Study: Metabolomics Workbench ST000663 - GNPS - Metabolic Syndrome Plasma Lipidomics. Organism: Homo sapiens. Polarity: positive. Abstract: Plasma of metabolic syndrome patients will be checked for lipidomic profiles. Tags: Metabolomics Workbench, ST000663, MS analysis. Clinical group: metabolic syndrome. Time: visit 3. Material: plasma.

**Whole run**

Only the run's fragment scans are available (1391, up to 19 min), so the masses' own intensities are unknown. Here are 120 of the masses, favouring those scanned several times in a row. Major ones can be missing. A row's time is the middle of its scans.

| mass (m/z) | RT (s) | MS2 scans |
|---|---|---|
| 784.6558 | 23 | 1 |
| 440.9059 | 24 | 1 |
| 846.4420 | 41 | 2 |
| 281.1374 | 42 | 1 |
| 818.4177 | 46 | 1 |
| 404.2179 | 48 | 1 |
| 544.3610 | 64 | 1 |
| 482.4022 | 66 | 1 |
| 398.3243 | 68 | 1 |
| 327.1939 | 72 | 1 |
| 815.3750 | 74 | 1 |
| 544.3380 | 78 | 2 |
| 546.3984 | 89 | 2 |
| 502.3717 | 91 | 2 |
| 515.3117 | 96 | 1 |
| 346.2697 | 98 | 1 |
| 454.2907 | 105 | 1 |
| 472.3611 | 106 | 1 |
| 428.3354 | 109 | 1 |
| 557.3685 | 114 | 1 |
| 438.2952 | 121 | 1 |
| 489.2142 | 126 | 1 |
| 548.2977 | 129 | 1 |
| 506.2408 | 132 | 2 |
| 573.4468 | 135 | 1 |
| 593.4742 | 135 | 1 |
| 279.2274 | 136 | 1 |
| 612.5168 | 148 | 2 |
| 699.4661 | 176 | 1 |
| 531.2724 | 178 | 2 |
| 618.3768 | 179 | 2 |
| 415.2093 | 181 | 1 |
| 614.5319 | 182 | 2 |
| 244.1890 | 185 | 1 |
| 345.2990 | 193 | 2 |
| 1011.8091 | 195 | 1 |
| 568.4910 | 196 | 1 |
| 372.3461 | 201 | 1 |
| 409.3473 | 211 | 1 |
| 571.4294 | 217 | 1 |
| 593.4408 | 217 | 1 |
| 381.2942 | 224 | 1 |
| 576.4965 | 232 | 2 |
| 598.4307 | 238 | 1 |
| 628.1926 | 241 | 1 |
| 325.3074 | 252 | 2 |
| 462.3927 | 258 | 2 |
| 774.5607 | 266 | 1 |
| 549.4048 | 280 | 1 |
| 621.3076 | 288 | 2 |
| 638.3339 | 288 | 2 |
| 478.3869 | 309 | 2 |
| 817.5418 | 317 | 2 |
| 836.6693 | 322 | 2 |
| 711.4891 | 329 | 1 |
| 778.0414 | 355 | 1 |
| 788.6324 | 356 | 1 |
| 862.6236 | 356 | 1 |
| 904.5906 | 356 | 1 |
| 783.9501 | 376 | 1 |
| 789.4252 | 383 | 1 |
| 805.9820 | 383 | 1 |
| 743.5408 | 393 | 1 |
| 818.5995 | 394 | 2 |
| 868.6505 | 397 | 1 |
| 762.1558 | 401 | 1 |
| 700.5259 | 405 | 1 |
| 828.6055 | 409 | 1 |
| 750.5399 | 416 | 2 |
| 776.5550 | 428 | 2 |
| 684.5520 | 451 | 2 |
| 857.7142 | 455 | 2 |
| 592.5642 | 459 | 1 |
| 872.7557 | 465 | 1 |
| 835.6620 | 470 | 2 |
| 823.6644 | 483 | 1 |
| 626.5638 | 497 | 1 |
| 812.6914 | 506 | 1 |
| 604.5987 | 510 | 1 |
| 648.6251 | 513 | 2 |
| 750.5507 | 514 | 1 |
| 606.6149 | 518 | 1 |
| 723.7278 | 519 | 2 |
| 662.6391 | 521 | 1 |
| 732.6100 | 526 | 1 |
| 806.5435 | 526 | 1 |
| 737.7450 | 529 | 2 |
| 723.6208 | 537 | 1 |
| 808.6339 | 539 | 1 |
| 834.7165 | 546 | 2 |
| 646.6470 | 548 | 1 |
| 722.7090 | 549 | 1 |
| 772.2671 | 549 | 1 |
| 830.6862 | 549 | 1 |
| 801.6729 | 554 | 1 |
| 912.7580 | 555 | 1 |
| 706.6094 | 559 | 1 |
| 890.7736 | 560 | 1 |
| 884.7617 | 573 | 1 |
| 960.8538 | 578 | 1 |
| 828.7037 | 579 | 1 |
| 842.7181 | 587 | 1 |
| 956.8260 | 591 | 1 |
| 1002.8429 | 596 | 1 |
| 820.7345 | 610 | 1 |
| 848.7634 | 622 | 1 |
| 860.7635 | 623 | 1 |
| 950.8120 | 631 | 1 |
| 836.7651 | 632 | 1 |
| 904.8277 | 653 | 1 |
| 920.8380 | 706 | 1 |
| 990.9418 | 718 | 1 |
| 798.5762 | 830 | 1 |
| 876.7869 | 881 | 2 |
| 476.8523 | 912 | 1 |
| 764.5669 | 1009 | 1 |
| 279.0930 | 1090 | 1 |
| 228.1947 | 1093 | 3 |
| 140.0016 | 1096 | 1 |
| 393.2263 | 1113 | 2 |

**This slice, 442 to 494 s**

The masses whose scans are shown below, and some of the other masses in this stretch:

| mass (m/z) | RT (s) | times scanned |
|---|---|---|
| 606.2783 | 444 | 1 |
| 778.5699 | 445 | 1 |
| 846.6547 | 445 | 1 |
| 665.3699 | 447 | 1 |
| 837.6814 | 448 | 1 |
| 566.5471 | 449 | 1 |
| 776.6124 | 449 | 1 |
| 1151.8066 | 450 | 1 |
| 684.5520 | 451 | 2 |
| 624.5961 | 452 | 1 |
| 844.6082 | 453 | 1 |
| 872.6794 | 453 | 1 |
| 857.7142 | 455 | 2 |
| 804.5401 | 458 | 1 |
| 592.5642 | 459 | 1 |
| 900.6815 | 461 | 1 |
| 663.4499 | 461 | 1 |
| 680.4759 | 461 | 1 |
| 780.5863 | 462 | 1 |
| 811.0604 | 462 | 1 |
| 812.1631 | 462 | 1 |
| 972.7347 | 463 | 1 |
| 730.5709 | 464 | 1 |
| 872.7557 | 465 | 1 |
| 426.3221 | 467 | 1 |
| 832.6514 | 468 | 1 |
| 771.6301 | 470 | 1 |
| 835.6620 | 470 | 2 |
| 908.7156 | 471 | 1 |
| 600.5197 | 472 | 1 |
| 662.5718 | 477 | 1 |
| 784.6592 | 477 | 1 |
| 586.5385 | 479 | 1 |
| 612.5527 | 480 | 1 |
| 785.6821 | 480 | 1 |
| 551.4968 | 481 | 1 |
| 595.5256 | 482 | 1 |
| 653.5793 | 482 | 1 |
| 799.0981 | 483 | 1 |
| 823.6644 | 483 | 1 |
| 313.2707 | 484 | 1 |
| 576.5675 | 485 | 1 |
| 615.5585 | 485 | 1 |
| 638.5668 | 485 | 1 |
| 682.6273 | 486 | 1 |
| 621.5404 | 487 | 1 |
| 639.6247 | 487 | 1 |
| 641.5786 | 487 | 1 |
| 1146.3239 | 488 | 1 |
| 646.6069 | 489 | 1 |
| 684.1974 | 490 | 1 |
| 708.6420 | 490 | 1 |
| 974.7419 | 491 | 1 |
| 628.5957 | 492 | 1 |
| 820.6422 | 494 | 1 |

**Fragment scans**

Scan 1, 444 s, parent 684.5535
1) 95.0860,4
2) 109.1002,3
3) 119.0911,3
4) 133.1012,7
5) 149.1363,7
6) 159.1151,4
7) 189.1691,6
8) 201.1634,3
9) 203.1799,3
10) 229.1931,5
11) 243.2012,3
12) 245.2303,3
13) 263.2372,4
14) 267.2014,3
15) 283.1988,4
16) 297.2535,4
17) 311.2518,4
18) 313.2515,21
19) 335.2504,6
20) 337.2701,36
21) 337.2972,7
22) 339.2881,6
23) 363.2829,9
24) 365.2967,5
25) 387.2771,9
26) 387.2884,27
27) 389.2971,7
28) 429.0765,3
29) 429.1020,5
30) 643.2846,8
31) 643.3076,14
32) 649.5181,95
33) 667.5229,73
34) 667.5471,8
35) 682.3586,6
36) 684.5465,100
Mass differences fit H2O + NH3 to 649.5181. Small ions: 133.1012 C10H13+.

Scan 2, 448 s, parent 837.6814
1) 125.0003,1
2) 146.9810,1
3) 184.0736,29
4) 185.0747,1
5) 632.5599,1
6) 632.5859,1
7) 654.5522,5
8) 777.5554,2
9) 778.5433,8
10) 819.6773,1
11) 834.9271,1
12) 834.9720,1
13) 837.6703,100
Probably SM 44:4;O2, C49H93N2O6P, as [M+H]+.
Peak assignments:
- 184.0736 C5H15NO4P+

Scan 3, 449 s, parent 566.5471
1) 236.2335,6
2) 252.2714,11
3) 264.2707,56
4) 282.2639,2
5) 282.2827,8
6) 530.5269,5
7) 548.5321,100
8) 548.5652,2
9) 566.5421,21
Tentative composition C36H72NO3+. Another ion of the same compound would help confirm this.

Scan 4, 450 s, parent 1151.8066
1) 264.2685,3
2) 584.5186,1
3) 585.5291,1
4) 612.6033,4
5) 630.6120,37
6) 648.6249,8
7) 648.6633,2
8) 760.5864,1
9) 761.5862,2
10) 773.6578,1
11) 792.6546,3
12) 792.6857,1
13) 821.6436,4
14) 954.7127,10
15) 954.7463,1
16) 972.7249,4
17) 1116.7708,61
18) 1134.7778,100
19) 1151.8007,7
Ion formula C60H115N2O18+; adduct and structure open.

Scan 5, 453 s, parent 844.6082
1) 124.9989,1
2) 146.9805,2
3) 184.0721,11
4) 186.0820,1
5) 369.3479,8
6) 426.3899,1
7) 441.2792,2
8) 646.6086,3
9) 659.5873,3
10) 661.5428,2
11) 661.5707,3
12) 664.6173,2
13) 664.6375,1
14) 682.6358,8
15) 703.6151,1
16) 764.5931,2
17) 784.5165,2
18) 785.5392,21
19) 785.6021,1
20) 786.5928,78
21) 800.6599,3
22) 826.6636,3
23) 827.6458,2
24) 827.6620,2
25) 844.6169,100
C48H88NNaO7P+; most likely C48H88NO7P as [M+Na]+. No structure assigned. Likely class: Glycerophospholipids.

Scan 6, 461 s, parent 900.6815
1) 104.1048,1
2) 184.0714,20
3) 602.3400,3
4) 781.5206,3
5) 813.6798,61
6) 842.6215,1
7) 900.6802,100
Tentative composition C54H95NO7P+. A better scan would help confirm this.

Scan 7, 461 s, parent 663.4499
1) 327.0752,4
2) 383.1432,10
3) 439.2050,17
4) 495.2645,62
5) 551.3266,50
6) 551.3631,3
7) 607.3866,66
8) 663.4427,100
Putatively Tris(2,4-di-tert-butylphenyl)phosphate (C42H63O4P, [M+H]+): CC(C)(C)c1ccc(OP(=O)(Oc2ccc(C(C)(C)C)cc2C(C)(C)C)Oc2ccc(C(C)(C)C)cc2C(C)(C)C)c(C(C)(C)C)c1. Class: Organic acids and derivatives > Organic phosphoric acids and derivatives.
Peak assignments:
- 439.2050 C26H32O4P+
- 495.2645 C30H40O4P+
- 551.3266 C34H48O4P+

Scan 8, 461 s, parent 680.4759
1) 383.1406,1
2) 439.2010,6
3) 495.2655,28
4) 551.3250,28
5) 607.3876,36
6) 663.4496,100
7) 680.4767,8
Appears at about the same time as scan 7, and the two masses fit one molecule, C42H63O4P, as [M+H]+ there and [M+NH4]+ here. Likely Tris(2,4-di-tert-butylphenyl)phosphate, CC(C)(C)c1ccc(OP(=O)(Oc2ccc(C(C)(C)C)cc2C(C)(C)C)Oc2ccc(C(C)(C)C)cc2C(C)(C)C)c(C(C)(C)C)c1 or a close isomer (C42H63O4P, [M+NH4]+). Likely class: Organic phosphoric acids and derivatives.
Structure candidates for C42H63O4P [M+NH4]+, most likely first:
- Tris(2,4-di-tert-butylphenyl)phosphate, CC(C)(C)c1ccc(OP(=O)(Oc2ccc(C(C)(C)C)cc2C(C)(C)C)Oc2ccc(C(C)(C)C)cc2C(C)(C)C)c(C(C)(C)C)c1: 39%
- tris(3,5-ditert-butylphenyl) phosphate, CC(C)(C)c1cc(OP(=O)(Oc2cc(C(C)(C)C)cc(C(C)(C)C)c2)Oc2cc(C(C)(C)C)cc(C(C)(C)C)c2)cc(C(C)(C)C)c1: 4%
- none of these: 57%
Peak assignments:
- 439.2010 C26H32O4P+
- 495.2655 C30H40O4P+
- 551.3250 C34H48O4P+
- 607.3876 C38H56O4P+ loss of C4H11N
- 663.4496 C42H64O4P+ loss of NH3
- 680.4767 precursor

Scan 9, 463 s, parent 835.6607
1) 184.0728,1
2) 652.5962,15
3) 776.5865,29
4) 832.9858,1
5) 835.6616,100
Ion formula C47H93N2NaO6P+; adduct and structure open. A better scan would help confirm this.

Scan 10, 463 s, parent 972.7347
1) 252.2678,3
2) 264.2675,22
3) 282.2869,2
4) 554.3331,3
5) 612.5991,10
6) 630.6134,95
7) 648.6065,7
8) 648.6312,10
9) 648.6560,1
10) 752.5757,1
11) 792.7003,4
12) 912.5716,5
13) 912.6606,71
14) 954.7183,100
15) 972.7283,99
Tentative composition C54H102NO13+. A better scan would help confirm this.

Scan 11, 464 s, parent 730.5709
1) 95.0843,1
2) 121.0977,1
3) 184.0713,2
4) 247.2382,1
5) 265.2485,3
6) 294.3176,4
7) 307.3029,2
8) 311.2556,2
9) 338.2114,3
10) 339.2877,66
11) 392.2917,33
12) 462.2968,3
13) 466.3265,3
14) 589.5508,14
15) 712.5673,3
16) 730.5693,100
A weak lead: PE O-36:2, C41H80NO7P, [M+H]+.
Peak assignments:
- 339.2877 C21H39O3+
- 392.2917 C20H43NO4P+
- 462.2968 C23H45NO6P+
- 466.3265 C23H49NO6P+
- 712.5673 C41H79NO6P+ loss of H2O
- 730.5693 precursor

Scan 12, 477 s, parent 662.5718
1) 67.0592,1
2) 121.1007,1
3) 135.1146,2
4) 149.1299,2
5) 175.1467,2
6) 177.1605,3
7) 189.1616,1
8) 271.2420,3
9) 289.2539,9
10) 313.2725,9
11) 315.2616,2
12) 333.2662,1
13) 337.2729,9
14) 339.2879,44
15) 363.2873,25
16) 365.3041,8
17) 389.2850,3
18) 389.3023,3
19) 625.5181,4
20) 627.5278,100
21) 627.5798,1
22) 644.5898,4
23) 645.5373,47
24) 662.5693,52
Tentative composition C41H76NO5+. A better scan would help confirm this.

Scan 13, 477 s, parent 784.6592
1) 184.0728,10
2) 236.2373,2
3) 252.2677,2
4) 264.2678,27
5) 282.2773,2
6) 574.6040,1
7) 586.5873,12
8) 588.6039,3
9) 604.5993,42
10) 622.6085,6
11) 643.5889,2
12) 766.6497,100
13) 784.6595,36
Ion formula C46H90NO8+; adduct and structure open.

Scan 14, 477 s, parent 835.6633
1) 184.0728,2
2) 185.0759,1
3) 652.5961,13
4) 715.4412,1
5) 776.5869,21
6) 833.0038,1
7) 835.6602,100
Tentative composition C47H93N2NaO6P+. A better scan would help confirm this.

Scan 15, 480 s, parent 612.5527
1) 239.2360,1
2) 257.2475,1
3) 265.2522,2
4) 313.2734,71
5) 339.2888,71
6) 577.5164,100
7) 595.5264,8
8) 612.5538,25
Level 3: DG 16:0_18:1 | C37H70O5 | [M+NH4]+.
Peak assignments:
- 313.2734 C19H37O3+
- 339.2888 C21H39O3+
- 577.5164 C37H69O4+ loss of H2O + NH3
- 595.5264 C37H71O5+ loss of NH3
- 612.5538 precursor

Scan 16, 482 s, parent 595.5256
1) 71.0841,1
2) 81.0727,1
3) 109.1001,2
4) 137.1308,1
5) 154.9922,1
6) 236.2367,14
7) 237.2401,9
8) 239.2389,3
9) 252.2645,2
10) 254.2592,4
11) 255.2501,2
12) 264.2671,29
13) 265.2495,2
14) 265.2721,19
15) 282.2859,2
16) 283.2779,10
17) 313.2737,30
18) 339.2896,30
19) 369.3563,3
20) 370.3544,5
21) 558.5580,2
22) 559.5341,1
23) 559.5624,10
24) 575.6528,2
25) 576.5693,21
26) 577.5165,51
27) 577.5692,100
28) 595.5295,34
Comes out with scan 15, and the two masses fit one molecule, C37H70O5, as [M+NH4]+ there and [M+H]+ here. The ion is then C37H71O5+.

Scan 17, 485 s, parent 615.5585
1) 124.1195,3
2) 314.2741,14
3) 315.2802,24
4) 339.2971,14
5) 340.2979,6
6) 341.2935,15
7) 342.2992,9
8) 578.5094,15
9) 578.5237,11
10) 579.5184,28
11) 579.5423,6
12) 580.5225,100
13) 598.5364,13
Mass differences fit NH3 to 598.5364, H2O + NH3 to 580.5225.

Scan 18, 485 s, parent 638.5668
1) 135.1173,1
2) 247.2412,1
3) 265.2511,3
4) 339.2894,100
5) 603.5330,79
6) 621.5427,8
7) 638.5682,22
Lipid: DG 18:1_18:1 (C39H72O5, [M+NH4]+).
Peak assignments:
- 339.2894 C21H39O3+
- 603.5330 C39H71O4+ loss of H2O + NH3
- 621.5427 C39H73O5+ loss of NH3
- 638.5682 precursor

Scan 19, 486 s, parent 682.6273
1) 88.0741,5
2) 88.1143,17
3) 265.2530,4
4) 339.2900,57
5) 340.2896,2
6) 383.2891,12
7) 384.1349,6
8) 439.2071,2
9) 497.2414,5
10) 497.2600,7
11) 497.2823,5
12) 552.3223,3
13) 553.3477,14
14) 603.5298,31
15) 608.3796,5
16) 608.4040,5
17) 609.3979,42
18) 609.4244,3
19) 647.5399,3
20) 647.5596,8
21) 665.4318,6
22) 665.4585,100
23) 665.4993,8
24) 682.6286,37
Tentative composition C42H84NO5+. A better scan would help confirm this. Some main peaks are unassigned, so the spectrum may be mixed.

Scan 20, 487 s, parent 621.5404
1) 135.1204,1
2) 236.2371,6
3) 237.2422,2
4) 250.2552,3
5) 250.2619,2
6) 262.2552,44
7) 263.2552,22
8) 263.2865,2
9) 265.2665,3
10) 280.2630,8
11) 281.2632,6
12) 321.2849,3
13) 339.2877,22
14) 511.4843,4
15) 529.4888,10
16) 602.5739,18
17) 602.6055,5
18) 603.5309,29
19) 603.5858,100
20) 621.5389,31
Appears at about the same time as scan 18, and the two masses fit one molecule, C39H72O5, as [M+NH4]+ there and [M+H]+ here. So this ion is probably C39H73O5+.

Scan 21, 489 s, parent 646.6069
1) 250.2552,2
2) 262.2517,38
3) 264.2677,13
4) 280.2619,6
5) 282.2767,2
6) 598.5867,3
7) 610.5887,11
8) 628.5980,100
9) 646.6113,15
Ion formula C42H80NO3+; adduct and structure open.

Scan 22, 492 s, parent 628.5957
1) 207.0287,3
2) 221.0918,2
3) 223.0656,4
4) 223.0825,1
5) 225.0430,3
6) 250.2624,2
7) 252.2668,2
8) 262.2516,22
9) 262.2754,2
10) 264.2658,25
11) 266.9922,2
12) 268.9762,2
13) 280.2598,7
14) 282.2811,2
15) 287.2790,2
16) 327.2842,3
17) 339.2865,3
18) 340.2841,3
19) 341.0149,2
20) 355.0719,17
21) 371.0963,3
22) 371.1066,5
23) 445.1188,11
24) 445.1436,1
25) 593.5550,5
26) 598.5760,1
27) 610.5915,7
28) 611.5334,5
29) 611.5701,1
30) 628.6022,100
Tentative composition C42H78NO2+. A better scan would help confirm this.

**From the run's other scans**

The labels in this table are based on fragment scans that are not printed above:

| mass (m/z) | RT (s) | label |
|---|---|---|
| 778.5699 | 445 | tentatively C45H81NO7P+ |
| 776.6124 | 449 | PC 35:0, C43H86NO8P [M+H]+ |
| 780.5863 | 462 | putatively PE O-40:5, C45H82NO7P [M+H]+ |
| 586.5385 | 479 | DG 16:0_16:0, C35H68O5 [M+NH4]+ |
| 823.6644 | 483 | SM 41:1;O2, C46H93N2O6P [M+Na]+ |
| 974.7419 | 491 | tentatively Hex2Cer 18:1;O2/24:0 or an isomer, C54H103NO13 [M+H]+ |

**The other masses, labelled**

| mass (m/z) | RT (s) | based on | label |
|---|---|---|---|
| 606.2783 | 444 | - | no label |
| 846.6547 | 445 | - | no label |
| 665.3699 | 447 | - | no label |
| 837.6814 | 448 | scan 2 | likely SM 44:4;O2, C49H93N2O6P [M+H]+ |
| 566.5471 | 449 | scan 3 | tentatively C36H72NO3+ |
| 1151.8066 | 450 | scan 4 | probably C60H115N2O18+ |
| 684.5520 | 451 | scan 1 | no label |
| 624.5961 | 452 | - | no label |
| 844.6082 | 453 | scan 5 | probably C48H88NO7P [M+Na]+ |
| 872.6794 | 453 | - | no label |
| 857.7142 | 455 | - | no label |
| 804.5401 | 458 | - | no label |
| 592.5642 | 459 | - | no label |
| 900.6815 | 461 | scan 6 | tentatively C54H95NO7P+ |
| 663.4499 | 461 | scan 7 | putatively Tris(2,4-di-tert-butylphenyl)phosphate, C42H63O4P [M+H]+, usually a lab contaminant |
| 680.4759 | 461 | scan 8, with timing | probably [M+NH4]+ of the molecule that gives 663.4499 (putatively Tris(2,4-di-tert-butylphenyl)phosphate), usually a lab contaminant |
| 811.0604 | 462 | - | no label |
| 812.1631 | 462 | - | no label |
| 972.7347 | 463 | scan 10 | tentatively C54H102NO13+ |
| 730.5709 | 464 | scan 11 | tentatively PE O-36:2, C41H80NO7P [M+H]+ |
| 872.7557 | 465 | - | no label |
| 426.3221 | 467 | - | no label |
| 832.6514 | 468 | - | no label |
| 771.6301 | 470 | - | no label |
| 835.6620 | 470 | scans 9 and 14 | probably C47H93N2NaO6P+ |
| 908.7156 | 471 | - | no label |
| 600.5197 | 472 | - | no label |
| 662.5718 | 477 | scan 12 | tentatively C41H76NO5+ |
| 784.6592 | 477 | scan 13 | probably C46H90NO8+ |
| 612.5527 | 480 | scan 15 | DG 16:0_18:1, C37H70O5 [M+NH4]+ |
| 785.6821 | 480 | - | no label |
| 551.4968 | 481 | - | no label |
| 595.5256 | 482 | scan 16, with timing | probably [M+H]+ of the molecule that gives 612.5527 (DG 16:0_18:1) |
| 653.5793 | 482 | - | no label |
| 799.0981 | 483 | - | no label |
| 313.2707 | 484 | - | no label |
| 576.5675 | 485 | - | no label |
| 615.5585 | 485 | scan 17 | no label |
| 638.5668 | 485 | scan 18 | DG 18:1_18:1, C39H72O5 [M+NH4]+ |
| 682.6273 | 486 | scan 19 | tentatively C42H84NO5+ (the spectrum may be mixed) |
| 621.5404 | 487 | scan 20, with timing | probably [M+H]+ of the molecule that gives 638.5668 (DG 18:1_18:1) |
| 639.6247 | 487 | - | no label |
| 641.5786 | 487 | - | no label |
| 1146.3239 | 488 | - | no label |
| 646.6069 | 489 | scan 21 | probably C42H80NO3+ |
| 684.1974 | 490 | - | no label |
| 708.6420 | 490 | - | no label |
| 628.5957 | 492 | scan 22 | tentatively C42H78NO2+ |
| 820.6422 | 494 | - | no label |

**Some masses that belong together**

- At 461 s, 2 masses probably come from one molecule, putatively Tris(2,4-di-tert-butylphenyl)phosphate (C42H63O4P), usually a lab contaminant: 663.4499 [M+H]+ and 680.4759 [M+NH4]+.
- At 480 s, 2 masses probably come from one molecule, DG 16:0_18:1 (C37H70O5): 612.5527 [M+NH4]+ and 595.5256 [M+H]+.
- At 485 s, 2 masses probably come from one molecule, DG 18:1_18:1 (C39H72O5): 638.5668 [M+NH4]+ and 621.5404 [M+H]+.